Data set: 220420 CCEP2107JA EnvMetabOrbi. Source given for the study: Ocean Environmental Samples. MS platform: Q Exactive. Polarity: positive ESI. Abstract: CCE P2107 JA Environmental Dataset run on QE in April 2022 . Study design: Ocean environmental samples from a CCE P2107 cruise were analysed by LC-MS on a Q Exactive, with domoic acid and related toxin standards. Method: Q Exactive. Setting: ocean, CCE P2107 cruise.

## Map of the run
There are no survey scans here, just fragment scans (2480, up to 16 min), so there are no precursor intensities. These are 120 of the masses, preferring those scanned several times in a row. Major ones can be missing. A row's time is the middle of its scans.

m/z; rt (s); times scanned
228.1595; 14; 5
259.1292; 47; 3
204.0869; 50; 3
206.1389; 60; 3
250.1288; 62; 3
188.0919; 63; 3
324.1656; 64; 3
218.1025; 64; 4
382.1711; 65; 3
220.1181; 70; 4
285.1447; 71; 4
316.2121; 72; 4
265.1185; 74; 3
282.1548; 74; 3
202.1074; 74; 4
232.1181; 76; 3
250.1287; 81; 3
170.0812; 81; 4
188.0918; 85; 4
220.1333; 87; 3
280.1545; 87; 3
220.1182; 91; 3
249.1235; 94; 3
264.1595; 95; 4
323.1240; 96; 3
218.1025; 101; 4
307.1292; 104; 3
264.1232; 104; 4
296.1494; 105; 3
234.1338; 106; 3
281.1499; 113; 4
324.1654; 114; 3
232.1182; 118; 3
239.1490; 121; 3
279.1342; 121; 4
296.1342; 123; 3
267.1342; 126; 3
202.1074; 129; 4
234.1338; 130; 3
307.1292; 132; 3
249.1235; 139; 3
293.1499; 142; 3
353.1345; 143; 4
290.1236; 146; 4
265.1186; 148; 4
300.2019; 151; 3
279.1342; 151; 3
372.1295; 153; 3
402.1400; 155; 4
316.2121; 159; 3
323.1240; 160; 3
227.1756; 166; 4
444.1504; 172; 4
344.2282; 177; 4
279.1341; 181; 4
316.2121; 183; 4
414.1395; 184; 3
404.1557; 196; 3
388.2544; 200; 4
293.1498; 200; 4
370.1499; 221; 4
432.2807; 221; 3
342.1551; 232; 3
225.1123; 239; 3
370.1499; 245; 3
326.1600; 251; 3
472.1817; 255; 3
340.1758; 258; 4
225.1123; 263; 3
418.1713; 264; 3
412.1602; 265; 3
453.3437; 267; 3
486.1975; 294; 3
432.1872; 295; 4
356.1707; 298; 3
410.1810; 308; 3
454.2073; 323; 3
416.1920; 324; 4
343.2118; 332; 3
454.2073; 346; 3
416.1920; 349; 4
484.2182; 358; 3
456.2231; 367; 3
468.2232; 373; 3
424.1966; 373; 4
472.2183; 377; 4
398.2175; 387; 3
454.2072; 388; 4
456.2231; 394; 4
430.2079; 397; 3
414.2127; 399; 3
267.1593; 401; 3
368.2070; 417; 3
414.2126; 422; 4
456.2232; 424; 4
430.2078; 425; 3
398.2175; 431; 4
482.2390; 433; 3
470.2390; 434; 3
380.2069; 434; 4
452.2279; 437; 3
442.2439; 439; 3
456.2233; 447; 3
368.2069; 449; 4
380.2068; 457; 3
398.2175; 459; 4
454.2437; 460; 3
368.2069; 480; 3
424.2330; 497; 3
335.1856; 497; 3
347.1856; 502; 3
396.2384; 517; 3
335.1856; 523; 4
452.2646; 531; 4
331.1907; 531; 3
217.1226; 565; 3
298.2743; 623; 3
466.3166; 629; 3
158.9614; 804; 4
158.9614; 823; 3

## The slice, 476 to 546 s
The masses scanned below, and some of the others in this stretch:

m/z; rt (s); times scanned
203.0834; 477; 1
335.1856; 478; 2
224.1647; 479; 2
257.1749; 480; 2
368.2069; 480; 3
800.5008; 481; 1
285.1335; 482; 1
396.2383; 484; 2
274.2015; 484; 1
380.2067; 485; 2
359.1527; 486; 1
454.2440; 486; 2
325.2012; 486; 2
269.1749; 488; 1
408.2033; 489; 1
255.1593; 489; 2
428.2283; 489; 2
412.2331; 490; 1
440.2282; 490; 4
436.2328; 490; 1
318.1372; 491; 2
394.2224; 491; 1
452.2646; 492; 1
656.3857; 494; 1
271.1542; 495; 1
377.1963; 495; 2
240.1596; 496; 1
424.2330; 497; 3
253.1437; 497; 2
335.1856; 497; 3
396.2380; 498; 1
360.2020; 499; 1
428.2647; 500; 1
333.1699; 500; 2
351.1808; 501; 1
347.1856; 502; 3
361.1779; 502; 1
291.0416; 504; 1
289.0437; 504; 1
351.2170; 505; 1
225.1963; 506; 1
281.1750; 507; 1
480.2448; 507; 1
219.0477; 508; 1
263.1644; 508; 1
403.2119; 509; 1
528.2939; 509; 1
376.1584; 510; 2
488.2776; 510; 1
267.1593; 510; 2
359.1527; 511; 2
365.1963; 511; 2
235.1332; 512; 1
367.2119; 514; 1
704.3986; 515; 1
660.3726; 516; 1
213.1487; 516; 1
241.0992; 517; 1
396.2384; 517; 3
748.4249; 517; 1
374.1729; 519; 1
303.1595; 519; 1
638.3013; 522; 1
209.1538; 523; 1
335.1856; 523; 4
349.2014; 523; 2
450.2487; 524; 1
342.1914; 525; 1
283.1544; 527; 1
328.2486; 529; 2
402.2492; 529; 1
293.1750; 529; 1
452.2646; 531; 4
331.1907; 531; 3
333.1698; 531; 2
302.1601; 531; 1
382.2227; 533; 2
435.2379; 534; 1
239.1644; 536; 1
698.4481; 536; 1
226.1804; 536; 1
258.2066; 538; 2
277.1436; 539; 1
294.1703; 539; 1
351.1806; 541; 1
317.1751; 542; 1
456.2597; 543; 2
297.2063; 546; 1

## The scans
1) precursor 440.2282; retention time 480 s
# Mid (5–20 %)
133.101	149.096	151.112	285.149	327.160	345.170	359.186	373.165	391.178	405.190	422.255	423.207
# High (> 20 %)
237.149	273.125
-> Ion C22H34NO8+, likely [M+NH4]+ of C22H30O8; structure open.

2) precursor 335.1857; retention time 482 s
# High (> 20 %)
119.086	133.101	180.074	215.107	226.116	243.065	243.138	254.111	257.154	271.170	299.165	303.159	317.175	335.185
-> Best ion formula, uncertain: C19H27O5+. Estimated probability 0.88.
Peak assignments:
119.086 C9H11+
215.107 C14H15O2+ (C5H12O3 lost)
243.138 C16H19O2+ (C3H8O3 lost)
257.154 C17H21O2+ (C2H6O3 lost)
271.170 C18H23O2+ (CH2O2 + H2O lost)
299.165 C19H23O3+ (2 H2O lost)
303.159 C18H23O4+ (CH4O lost)
317.175 C19H25O4+ (H2O lost)
335.185 C19H27O5+ (precursor)

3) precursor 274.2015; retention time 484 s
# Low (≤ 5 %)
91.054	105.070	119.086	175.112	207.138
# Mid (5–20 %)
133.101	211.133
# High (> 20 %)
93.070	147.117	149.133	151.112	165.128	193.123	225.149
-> Ion C14H28NO4+, likely [M+NH4]+ of C14H24O4; structure open. Estimated probability 0.99.
Peak assignments:
93.070 C7H9+
147.117 C11H15+
149.133 C11H17+
165.128 C11H17O+
175.112 C12H15O+
193.123 C12H17O2+
207.138 C13H19O2+
211.133 C12H19O3+
225.149 C13H21O3+

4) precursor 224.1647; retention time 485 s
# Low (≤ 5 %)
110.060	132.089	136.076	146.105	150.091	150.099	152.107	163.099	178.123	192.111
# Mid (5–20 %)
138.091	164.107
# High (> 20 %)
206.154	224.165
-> Ion C13H22NO2+, likely [M+H]+ of C13H21NO2; structure open. Estimated probability 0.84.
Peak assignments:
138.091 C8H12NO+ (C5H10O lost)
152.107 C9H14NO+ (C4H8O lost)
164.107 C10H14NO+ (C3H8O lost)
178.123 C11H16NO+ (C2H6O lost)
206.154 C13H20NO+ (H2O lost)
224.165 C13H22NO2+ (precursor)

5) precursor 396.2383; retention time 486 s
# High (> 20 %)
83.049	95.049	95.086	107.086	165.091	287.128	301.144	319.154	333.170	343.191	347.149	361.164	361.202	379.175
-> Ion C21H34NO6+, likely [M+NH4]+ of C21H30O6; structure open. Estimated probability 0.96.
Peak assignments:
83.049 C5H7O+
95.049 C6H7O+
95.086 C7H11+
107.086 C8H11+
165.091 C10H13O2+
301.144 C18H21O4+
319.154 C18H23O5+
333.170 C19H25O5+
343.191 C21H27O4+ (2 H2O + NH3 lost)
361.202 C21H29O5+ (H2O + NH3 lost)

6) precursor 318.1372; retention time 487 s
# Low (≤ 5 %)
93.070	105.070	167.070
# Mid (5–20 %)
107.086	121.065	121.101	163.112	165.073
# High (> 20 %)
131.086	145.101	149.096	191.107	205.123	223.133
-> Best ion formula, uncertain: C14H24NO5S+. Estimated probability 0.72.
Peak assignments:
107.086 C8H11+
121.065 C8H9O+ (C6H15NO4S lost)
121.101 C9H13+ (C5H11NO5S lost)
131.086 C10H11+
149.096 C10H13O+ (C4H11NO4S lost)
163.112 C11H15O+ (C3H9NO4S lost)
165.073 C10H13S+ (C4H11NO5 lost)
191.107 C12H15O2+
205.123 C13H17O2+
223.133 C13H19O3+ (CH5NO2S lost)

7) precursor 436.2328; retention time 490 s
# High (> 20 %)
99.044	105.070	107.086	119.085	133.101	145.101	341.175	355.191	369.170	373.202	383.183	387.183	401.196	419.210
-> Ion C23H34NO7+, likely [M+NH4]+ of C23H30O7; structure open. Estimated probability 0.91.
Peak assignments:
99.044 C5H7O2+
105.070 C8H9+
107.086 C8H11+
119.085 C9H11+
341.175 C21H25O4+
355.191 C22H27O4+
369.170 C22H25O5+
373.202 C22H29O5+ (CH5NO2 lost)
401.196 C23H29O6+ (H2O + NH3 lost)

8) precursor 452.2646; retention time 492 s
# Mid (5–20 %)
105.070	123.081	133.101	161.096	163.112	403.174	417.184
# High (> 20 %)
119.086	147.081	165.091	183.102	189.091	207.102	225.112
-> Ion C24H38NO7+, likely [M+NH4]+ of C24H34O7; structure open. Estimated probability 0.89.
Peak assignments:
105.070 C8H9+
119.086 C9H11+
123.081 C8H11O+
147.081 C10H11O+
161.096 C11H13O+
163.112 C11H15O+
165.091 C10H13O2+
183.102 C10H15O3+
189.091 C12H13O2+
207.102 C12H15O3+
225.112 C12H17O4+

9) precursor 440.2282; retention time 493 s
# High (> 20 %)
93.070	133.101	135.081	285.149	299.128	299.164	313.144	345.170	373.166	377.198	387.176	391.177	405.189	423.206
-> Ion formula C22H34NO8+; adduct and structure open. Estimated probability 1.00.
Peak assignments:
93.070 C7H9+
135.081 C9H11O+
299.164 C19H23O3+
313.144 C19H21O4+
345.170 C20H25O5+
373.166 C21H25O6+

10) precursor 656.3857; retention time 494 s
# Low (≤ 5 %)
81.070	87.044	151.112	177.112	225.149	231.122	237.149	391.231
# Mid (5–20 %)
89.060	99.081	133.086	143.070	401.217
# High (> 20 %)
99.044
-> Ion C30H58NO14+, likely [M+NH4]+ of C30H54O14; structure open. Estimated probability 0.99. Likely class: Carboxylic acids and derivatives.
Peak assignments:
89.060 C4H9O2+
99.044 C5H7O2+
99.081 C6H11O+
143.070 C7H11O3+

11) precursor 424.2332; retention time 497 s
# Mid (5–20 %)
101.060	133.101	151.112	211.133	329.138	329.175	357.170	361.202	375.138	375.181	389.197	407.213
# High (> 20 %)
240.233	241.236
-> Ion formula C22H34NO7+; adduct and structure open.

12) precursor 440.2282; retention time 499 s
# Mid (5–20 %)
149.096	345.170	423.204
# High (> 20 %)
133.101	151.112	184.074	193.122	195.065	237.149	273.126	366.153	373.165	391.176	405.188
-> Precursor loses C8H13NO5 to 237.149. By mass alone: 151.112 C10H15O+, 149.096 C10H13O+. No confident formula. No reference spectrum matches.

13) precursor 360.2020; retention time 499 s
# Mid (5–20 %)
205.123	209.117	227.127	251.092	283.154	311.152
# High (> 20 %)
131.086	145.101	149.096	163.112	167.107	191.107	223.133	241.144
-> Ion C17H30NO7+, likely [M+NH4]+ of C17H26O7; structure open. Estimated probability 0.97.
Peak assignments:
131.086 C10H11+
149.096 C10H13O+
163.112 C11H15O+ (C6H15NO6 lost)
167.107 C10H15O2+ (C7H15NO5 lost)
191.107 C12H15O2+
209.117 C12H17O3+ (C5H13NO4 lost)
223.133 C13H19O3+ (C4H11NO4 lost)
227.127 C12H19O4+ (C5H11NO3 lost)
241.144 C13H21O4+ (C4H9NO3 lost)
283.154 C15H23O5+ (C2H7NO2 lost)

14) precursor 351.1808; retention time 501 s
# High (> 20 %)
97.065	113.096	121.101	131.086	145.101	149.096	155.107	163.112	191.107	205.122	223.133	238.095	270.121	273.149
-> Best ion formula, uncertain: C19H27O6+. Estimated probability 0.81.
Peak assignments:
97.065 C6H9O+
113.096 C7H13O+
121.101 C9H13+
131.086 C10H11+
149.096 C10H13O+
155.107 C9H15O2+ (C10H12O4 lost)
163.112 C11H15O+ (C8H12O5 lost)
191.107 C12H15O2+ (C7H12O4 lost)
205.122 C13H17O2+ (C6H10O4 lost)
223.133 C13H19O3+ (C6H8O3 lost)
273.149 C17H21O3+ (C2H6O3 lost)

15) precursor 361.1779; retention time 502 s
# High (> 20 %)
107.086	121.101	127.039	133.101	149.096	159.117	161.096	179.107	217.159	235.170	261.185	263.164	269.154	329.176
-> Best ion formula, uncertain: C18H30ClO5+. This ion alone may not settle the call. Estimated probability 0.54.
Peak assignments:
107.086 C8H11+
121.101 C9H13+
127.039 C6H7O3+
149.096 C10H13O+
159.117 C12H15+
161.096 C11H13O+
179.107 C11H15O2+ (C7H15ClO3 lost)
217.159 C15H21O+
235.170 C15H23O2+ (C3H7ClO3 lost)
261.185 C17H25O2+
263.164 C16H23O3+

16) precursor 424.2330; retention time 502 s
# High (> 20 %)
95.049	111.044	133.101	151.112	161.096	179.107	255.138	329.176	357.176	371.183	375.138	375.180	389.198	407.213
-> Ion C22H34NO7+, likely [M+NH4]+ of C22H30O7; structure open. Estimated probability 0.95.
Peak assignments:
95.049 C6H7O+
111.044 C6H7O2+
151.112 C10H15O+
161.096 C11H13O+
179.107 C11H15O2+
329.176 C20H25O4+
375.180 C21H27O6+

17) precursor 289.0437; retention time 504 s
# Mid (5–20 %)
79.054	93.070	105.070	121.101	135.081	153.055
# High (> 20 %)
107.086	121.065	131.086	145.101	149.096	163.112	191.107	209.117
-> Ion C12H18BrO3+, likely [M+H]+ of C12H17BrO3; structure open. Estimated probability 0.97.
Peak assignments:
79.054 C6H7+
93.070 C7H9+ (C5H9BrO3 lost)
105.070 C8H9+ (C4H9BrO3 lost)
107.086 C8H11+ (C4H7BrO3 lost)
121.065 C8H9O+ (C4H9BrO2 lost)
121.101 C9H13+ (C3H5BrO3 lost)
131.086 C10H11+
135.081 C9H11O+ (C3H7BrO2 lost)
149.096 C10H13O+ (C2H5BrO2 lost)
153.055 C8H9O3+ (C4H9Br lost)
163.112 C11H15O+ (CH3BrO2 lost)
191.107 C12H15O2+
209.117 C12H17O3+ (HBr lost)

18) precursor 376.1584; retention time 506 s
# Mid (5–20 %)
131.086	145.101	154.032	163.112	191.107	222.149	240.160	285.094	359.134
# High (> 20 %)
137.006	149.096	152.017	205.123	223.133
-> Tentative formulas, best first: C20H26NO4S+, score 0.86. If right, neutral C20H25NO4S, [M+H]+. Assuming C20H26NO4S+: peaks explained: 285.094 C17H17O2S+, 240.160 C13H22NO3+, 223.133 C13H19O3+, 222.149 C13H20NO2+, 205.123 C13H17O2+, 191.107 C12H15O2+, 163.112 C11H15O+, 154.032 C7H8NOS+, 152.017 C7H6NOS+, 149.096 C10H13O+, 137.006 C7H5OS+, 131.086 C10H11+. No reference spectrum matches.

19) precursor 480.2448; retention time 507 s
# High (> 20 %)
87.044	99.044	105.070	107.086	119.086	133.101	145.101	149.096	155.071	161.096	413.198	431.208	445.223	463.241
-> Ion formula C21H38NO11+; adduct and structure open. A better scan would help confirm this. Estimated probability 0.96.
Peak assignments:
87.044 C4H7O2+
99.044 C5H7O2+
105.070 C8H9+
107.086 C8H11+
119.086 C9H11+
149.096 C10H13O+
155.071 C8H11O3+
161.096 C11H13O+
463.241 C21H37NO10+•

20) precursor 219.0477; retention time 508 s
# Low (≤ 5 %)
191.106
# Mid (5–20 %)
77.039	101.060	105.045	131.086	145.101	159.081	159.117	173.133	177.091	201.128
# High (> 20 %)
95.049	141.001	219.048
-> Best structure, with high confidence: Diphenylsulfone, O=S(=O)(c1ccccc1)c1ccccc1 (C12H10O2S, [M+H]+). Estimated probability 0.92. Likely class: Benzene and substituted derivatives.
Peak assignments:
77.039 C6H5+ phenyl
95.049 C6H7O+ (C6H4OS lost)
131.086 C10H11+ (C2O2S lost)
141.001 C6H5O2S+ from *S(=O)(=O)c1ccccc1
159.081 C11H11O+ (COS lost)
219.048 C12H11O2S+ (precursor)
Ranked candidates for C12H10O2S [M+H]+:
Diphenylsulfone, O=S(=O)(c1ccccc1)c1ccccc1: 0.92
other: 0.08

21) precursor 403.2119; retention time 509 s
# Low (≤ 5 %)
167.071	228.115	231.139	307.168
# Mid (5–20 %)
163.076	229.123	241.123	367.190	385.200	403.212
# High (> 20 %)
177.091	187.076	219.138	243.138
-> Ion formula C23H31O6+; adduct and structure open. Estimated probability 1.00.
Peak assignments:
163.076 C10H11O2+
167.071 C9H11O3+
177.091 C11H13O2+
187.076 C12H11O2+
219.138 C14H19O2+ (C9H12O4 lost)
229.123 C15H17O2+ (C8H14O4 lost)
231.139 C15H19O2+ (C8H12O4 lost)
241.123 C16H17O2+ (C7H14O4 lost)
243.138 C16H19O2+ (C7H12O4 lost)
367.190 C23H27O4+ (2 H2O lost)
385.200 C23H29O5+ (H2O lost)
403.212 C23H31O6+ (precursor)

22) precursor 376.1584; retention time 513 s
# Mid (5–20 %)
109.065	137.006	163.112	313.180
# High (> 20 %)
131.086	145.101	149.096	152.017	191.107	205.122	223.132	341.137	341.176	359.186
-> By mass alone: 163.112 C11H15O+, 149.096 C10H13O+, 131.086 C10H11+, 109.065 C7H9O+. No confident formula. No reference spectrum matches.

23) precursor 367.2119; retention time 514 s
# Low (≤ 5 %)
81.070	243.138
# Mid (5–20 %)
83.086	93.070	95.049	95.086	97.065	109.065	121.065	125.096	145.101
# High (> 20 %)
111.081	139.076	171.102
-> Ion formula C20H31O6+; adduct and structure open. Estimated probability 1.00.
Peak assignments:
81.070 C6H9+
83.086 C6H11+
93.070 C7H9+
95.049 C6H7O+
95.086 C7H11+
97.065 C6H9O+
109.065 C7H9O+
111.081 C7H11O+
121.065 C8H9O+
125.096 C8H13O+
139.076 C8H11O2+
171.102 C9H15O3+ (C11H16O3 lost)

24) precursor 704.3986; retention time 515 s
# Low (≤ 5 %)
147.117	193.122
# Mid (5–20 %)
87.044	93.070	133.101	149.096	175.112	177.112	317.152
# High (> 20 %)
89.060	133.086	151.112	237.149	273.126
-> By mass alone: 151.112 C10H15O+, 149.096 C10H13O+, 93.070 C7H9+, 89.060 C4H9O2+, 87.044 C4H7O2+. Tentative formulas, best first: C31H63NO14P+, score 0.46; C36H59NNaO11+, score 0.10. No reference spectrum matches.

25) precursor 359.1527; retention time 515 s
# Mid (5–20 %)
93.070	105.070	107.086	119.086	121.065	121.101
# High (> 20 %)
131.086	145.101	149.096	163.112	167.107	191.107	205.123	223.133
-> Ion C17H27O6S+, likely [M+H]+ of C17H26O6S; structure open. Estimated probability 0.75.
Peak assignments:
93.070 C7H9+
105.070 C8H9+
107.086 C8H11+
119.086 C9H11+
121.065 C8H9O+
121.101 C9H13+
131.086 C10H11+
149.096 C10H13O+
163.112 C11H15O+ (C6H12O5S lost)
167.107 C10H15O2+ (C7H12O4S lost)
191.107 C12H15O2+ (C5H12O4S lost)
205.123 C13H17O2+ (C4H10O4S lost)
223.133 C13H19O3+ (C4H8O3S lost)

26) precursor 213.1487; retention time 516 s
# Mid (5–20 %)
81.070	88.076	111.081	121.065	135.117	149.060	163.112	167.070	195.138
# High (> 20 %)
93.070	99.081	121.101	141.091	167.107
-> Ion formula C12H21O3+; adduct and structure open. Estimated probability 1.00.
Peak assignments:
81.070 C6H9+ (C6H12O3 lost)
93.070 C7H9+ (C5H12O3 lost)
99.081 C6H11O+ (C6H10O2 lost)
111.081 C7H11O+ (C5H10O2 lost)
121.101 C9H13+ (C3H8O3 lost)
135.117 C10H15+ (C2H6O3 lost)
141.091 C8H13O2+ (C4H8O lost)
163.112 C11H15O+
167.107 C10H15O2+ (C2H6O lost)
195.138 C12H19O2+ (H2O lost)

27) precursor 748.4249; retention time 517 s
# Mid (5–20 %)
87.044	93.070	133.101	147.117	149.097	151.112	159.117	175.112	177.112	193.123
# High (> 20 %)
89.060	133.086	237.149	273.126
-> By mass alone: 159.117 C12H15+, 151.112 C10H15O+, 149.097 C10H13O+, 147.117 C11H15+, 93.070 C7H9+, 89.060 C4H9O2+, 87.044 C4H7O2+. No confident formula. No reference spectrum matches.

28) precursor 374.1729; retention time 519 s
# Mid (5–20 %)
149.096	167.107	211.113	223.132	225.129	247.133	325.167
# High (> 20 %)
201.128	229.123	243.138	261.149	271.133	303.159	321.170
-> Best ion formula, uncertain: C18H29ClNO5+. This ion alone may not settle the call. Estimated probability 0.72.
Peak assignments:
149.096 C10H13O+
167.107 C10H15O2+
201.128 C14H17O+
211.113 C12H18ClN+•
223.132 C13H19O3+ (C5H10ClNO2 lost)
229.123 C15H17O2+
243.138 C16H19O2+
247.133 C15H19O3+
261.149 C16H21O3+
271.133 C14H22ClNO2+•

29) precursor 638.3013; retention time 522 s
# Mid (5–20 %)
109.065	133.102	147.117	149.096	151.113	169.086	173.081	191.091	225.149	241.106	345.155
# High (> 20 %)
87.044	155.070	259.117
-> By mass alone: 173.081 C8H13O4+, 169.086 C9H13O3+, 155.070 C8H11O3+, 149.096 C10H13O+, 147.117 C11H15+, 109.065 C7H9O+, 87.044 C4H7O2+. No confident formula. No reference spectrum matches.

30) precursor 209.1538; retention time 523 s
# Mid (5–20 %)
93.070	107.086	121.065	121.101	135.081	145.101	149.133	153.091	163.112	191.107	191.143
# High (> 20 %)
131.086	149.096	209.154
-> Ion formula C13H21O2+; adduct and structure open. Estimated probability 1.00.
Peak assignments:
93.070 C7H9+ (C6H12O2 lost)
107.086 C8H11+ (C5H10O2 lost)
121.065 C8H9O+ (C5H12O lost)
121.101 C9H13+ (C4H8O2 lost)
131.086 C10H11+
135.081 C9H11O+ (C4H10O lost)
149.096 C10H13O+ (C3H8O lost)
149.133 C11H17+ (C2H4O2 lost)
153.091 C9H13O2+ (C4H8 lost)
163.112 C11H15O+ (C2H6O lost)
191.143 C13H19O+ (H2O lost)
209.154 C13H21O2+ (precursor)

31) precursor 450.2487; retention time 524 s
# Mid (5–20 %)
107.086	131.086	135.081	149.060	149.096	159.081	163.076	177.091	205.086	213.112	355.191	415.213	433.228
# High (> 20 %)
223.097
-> Ion C24H36NO7+, likely [M+NH4]+ of C24H32O7; structure open. Estimated probability 0.96.
Peak assignments:
107.086 C8H11+
131.086 C10H11+
135.081 C9H11O+
149.060 C9H9O2+
149.096 C10H13O+
159.081 C11H11O+
163.076 C10H11O2+
177.091 C11H13O2+
205.086 C12H13O3+
213.112 C11H17O4+
223.097 C12H15O4+
355.191 C22H27O4+
415.213 C24H31O6+ (H2O + NH3 lost)

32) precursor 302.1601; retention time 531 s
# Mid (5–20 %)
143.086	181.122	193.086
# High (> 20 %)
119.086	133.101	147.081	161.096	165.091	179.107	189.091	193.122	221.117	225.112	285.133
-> Ion C14H24NO6+, likely [M+NH4]+ of C14H20O6; structure open. Estimated probability 0.99.
Peak assignments:
119.086 C9H11+ (C5H13NO6 lost)
143.086 C11H11+
147.081 C10H11O+
161.096 C11H13O+
165.091 C10H13O2+ (C4H11NO4 lost)
179.107 C11H15O2+ (C3H9NO4 lost)
181.122 C11H17O2+ (C3H7NO4 lost)
189.091 C12H13O2+
193.086 C11H13O3+
193.122 C12H17O2+ (C2H7NO4 lost)
221.117 C13H17O3+
225.112 C12H17O4+ (C2H7NO2 lost)
285.133 C14H21O6+ (NH3 lost)

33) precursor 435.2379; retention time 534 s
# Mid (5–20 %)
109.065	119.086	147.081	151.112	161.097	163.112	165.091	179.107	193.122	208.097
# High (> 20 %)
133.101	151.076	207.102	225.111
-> Ion formula C24H35O7+; adduct and structure open. Estimated probability 0.99.
Peak assignments:
109.065 C7H9O+
119.086 C9H11+
147.081 C10H11O+
151.076 C9H11O2+
151.112 C10H15O+
161.097 C11H13O+
163.112 C11H15O+
165.091 C10H13O2+
179.107 C11H15O2+
193.122 C12H17O2+
207.102 C12H15O3+

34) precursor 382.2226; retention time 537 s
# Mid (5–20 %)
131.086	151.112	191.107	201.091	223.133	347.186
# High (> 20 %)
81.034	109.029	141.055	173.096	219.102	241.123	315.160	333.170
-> Ion C20H32NO6+, likely [M+NH4]+ of C20H28O6; structure open. Estimated probability 1.00.
Peak assignments:
81.034 C5H5O+
109.029 C6H5O2+
131.086 C10H11+
141.055 C7H9O3+
151.112 C10H15O+
173.096 C12H13O+
191.107 C12H15O2+ (C8H17NO4 lost)
201.091 C13H13O2+
219.102 C13H15O3+ (C7H17NO3 lost)
223.133 C13H19O3+ (C7H13NO3 lost)
315.160 C19H23O4+
333.170 C19H25O5+
347.186 C20H27O5+ (H2O + NH3 lost)

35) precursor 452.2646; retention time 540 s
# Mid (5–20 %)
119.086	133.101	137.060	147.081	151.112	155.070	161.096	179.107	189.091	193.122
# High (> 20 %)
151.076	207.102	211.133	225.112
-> Ion C24H38NO7+, likely [M+NH4]+ of C24H34O7; structure open. Estimated probability 0.99.
Peak assignments:
119.086 C9H11+
137.060 C8H9O2+
147.081 C10H11O+
151.076 C9H11O2+
151.112 C10H15O+
155.070 C8H11O3+
161.096 C11H13O+
179.107 C11H15O2+
189.091 C12H13O2+
193.122 C12H17O2+
207.102 C12H15O3+
211.133 C12H19O3+
225.112 C12H17O4+

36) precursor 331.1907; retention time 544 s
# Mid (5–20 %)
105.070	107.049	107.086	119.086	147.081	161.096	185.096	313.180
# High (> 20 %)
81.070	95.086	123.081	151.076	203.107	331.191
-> Ion formula C20H27O4+; adduct and structure open. Estimated probability 1.00.
Peak assignments:
81.070 C6H9+
95.086 C7H11+
105.070 C8H9+
107.049 C7H7O+
107.086 C8H11+
119.086 C9H11+
123.081 C8H11O+
147.081 C10H11O+ (C10H16O3 lost)
151.076 C9H11O2+ (C11H16O2 lost)
161.096 C11H13O+ (C9H14O3 lost)
185.096 C13H13O+ (C7H14O3 lost)
203.107 C13H15O2+ (C7H12O2 lost)
313.180 C20H25O3+ (H2O lost)
331.191 C20H27O4+ (precursor)

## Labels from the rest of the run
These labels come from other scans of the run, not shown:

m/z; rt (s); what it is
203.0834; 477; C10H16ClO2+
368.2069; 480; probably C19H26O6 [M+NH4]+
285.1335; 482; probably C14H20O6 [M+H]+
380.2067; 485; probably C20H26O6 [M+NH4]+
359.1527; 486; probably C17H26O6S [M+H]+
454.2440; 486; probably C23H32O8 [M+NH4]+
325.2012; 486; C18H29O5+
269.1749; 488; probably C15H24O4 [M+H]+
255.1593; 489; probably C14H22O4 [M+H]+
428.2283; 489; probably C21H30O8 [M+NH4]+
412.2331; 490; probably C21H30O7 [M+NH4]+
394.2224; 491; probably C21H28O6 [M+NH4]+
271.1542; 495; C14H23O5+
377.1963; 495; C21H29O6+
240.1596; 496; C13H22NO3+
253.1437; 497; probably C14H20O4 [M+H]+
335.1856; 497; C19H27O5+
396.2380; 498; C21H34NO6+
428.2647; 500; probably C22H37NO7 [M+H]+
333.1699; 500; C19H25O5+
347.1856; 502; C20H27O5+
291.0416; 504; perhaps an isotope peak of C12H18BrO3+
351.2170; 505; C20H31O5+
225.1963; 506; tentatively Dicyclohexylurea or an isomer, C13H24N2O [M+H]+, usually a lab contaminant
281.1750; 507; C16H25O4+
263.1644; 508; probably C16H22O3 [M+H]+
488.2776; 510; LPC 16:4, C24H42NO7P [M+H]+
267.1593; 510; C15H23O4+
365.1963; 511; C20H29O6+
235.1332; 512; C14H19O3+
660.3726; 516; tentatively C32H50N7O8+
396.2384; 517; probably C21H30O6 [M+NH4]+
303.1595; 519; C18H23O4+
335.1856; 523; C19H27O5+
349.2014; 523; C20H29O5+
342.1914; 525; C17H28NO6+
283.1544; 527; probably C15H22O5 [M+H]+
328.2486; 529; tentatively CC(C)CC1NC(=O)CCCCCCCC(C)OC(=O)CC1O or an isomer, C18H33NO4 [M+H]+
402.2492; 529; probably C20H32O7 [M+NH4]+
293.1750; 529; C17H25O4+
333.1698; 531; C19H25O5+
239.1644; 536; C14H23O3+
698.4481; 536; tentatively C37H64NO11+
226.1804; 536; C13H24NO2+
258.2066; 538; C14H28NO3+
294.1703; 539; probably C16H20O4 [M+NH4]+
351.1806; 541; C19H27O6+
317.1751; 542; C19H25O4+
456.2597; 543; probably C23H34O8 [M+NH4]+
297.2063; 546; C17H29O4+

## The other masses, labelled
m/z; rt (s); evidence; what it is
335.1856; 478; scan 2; tentatively C19H27O5+
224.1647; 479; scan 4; probably C13H21NO2 [M+H]+
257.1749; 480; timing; probably [M+H]+ of the molecule that gives 274.2015 (C14H24O4)
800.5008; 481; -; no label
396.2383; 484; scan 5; probably C21H30O6 [M+NH4]+
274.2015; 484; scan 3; probably C14H24O4 [M+NH4]+
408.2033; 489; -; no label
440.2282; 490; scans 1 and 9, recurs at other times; probably C22H30O8 [M+NH4]+ (perhaps background, or a peak's tail)
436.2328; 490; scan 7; probably C23H30O7 [M+NH4]+
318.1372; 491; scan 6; tentatively C14H24NO5S+
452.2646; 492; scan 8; probably C24H34O7 [M+NH4]+
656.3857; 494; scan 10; probably C30H54O14 [M+NH4]+
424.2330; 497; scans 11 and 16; probably C22H30O7 [M+NH4]+
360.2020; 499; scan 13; probably C17H26O7 [M+NH4]+
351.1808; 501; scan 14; tentatively C19H27O6+
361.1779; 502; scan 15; tentatively C18H30ClO5+
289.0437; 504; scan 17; probably C12H17BrO3 [M+H]+
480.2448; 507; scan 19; probably C21H38NO11+
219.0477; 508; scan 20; Diphenylsulfone, C12H10O2S [M+H]+, usually a lab contaminant
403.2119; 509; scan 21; C23H31O6+
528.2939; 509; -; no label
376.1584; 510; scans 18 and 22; no label
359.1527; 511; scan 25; probably C17H26O6S [M+H]+
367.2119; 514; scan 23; C20H31O6+
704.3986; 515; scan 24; no label
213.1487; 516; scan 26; C12H21O3+
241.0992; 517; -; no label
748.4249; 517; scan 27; no label
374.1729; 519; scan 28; tentatively C18H29ClNO5+
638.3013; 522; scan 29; no label
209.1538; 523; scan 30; C13H21O2+
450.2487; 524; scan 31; probably C24H32O7 [M+NH4]+
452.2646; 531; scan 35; probably C24H34O7 [M+NH4]+
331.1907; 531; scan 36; C20H27O4+
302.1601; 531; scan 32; probably C14H20O6 [M+NH4]+
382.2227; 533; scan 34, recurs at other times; probably C20H28O6 [M+NH4]+ (perhaps background, or a peak's tail)
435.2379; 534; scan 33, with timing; probably [M+H]+ of the molecule that gives 452.2646 (C24H34O7)
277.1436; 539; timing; probably [M+H]+ of the molecule that gives 294.1703 (C16H20O4)

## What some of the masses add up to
- At 484 s, 2 masses probably come from one molecule, C14H24O4: 274.2015 [M+NH4]+ and 257.1749 [M+H]+.
- At 531 s, 2 masses probably come from one molecule, C24H34O7: 452.2646 [M+NH4]+ and 435.2379 [M+H]+.
- At 539 s, 2 masses probably come from one molecule, C16H20O4: 294.1703 [M+NH4]+ and 277.1436 [M+H]+.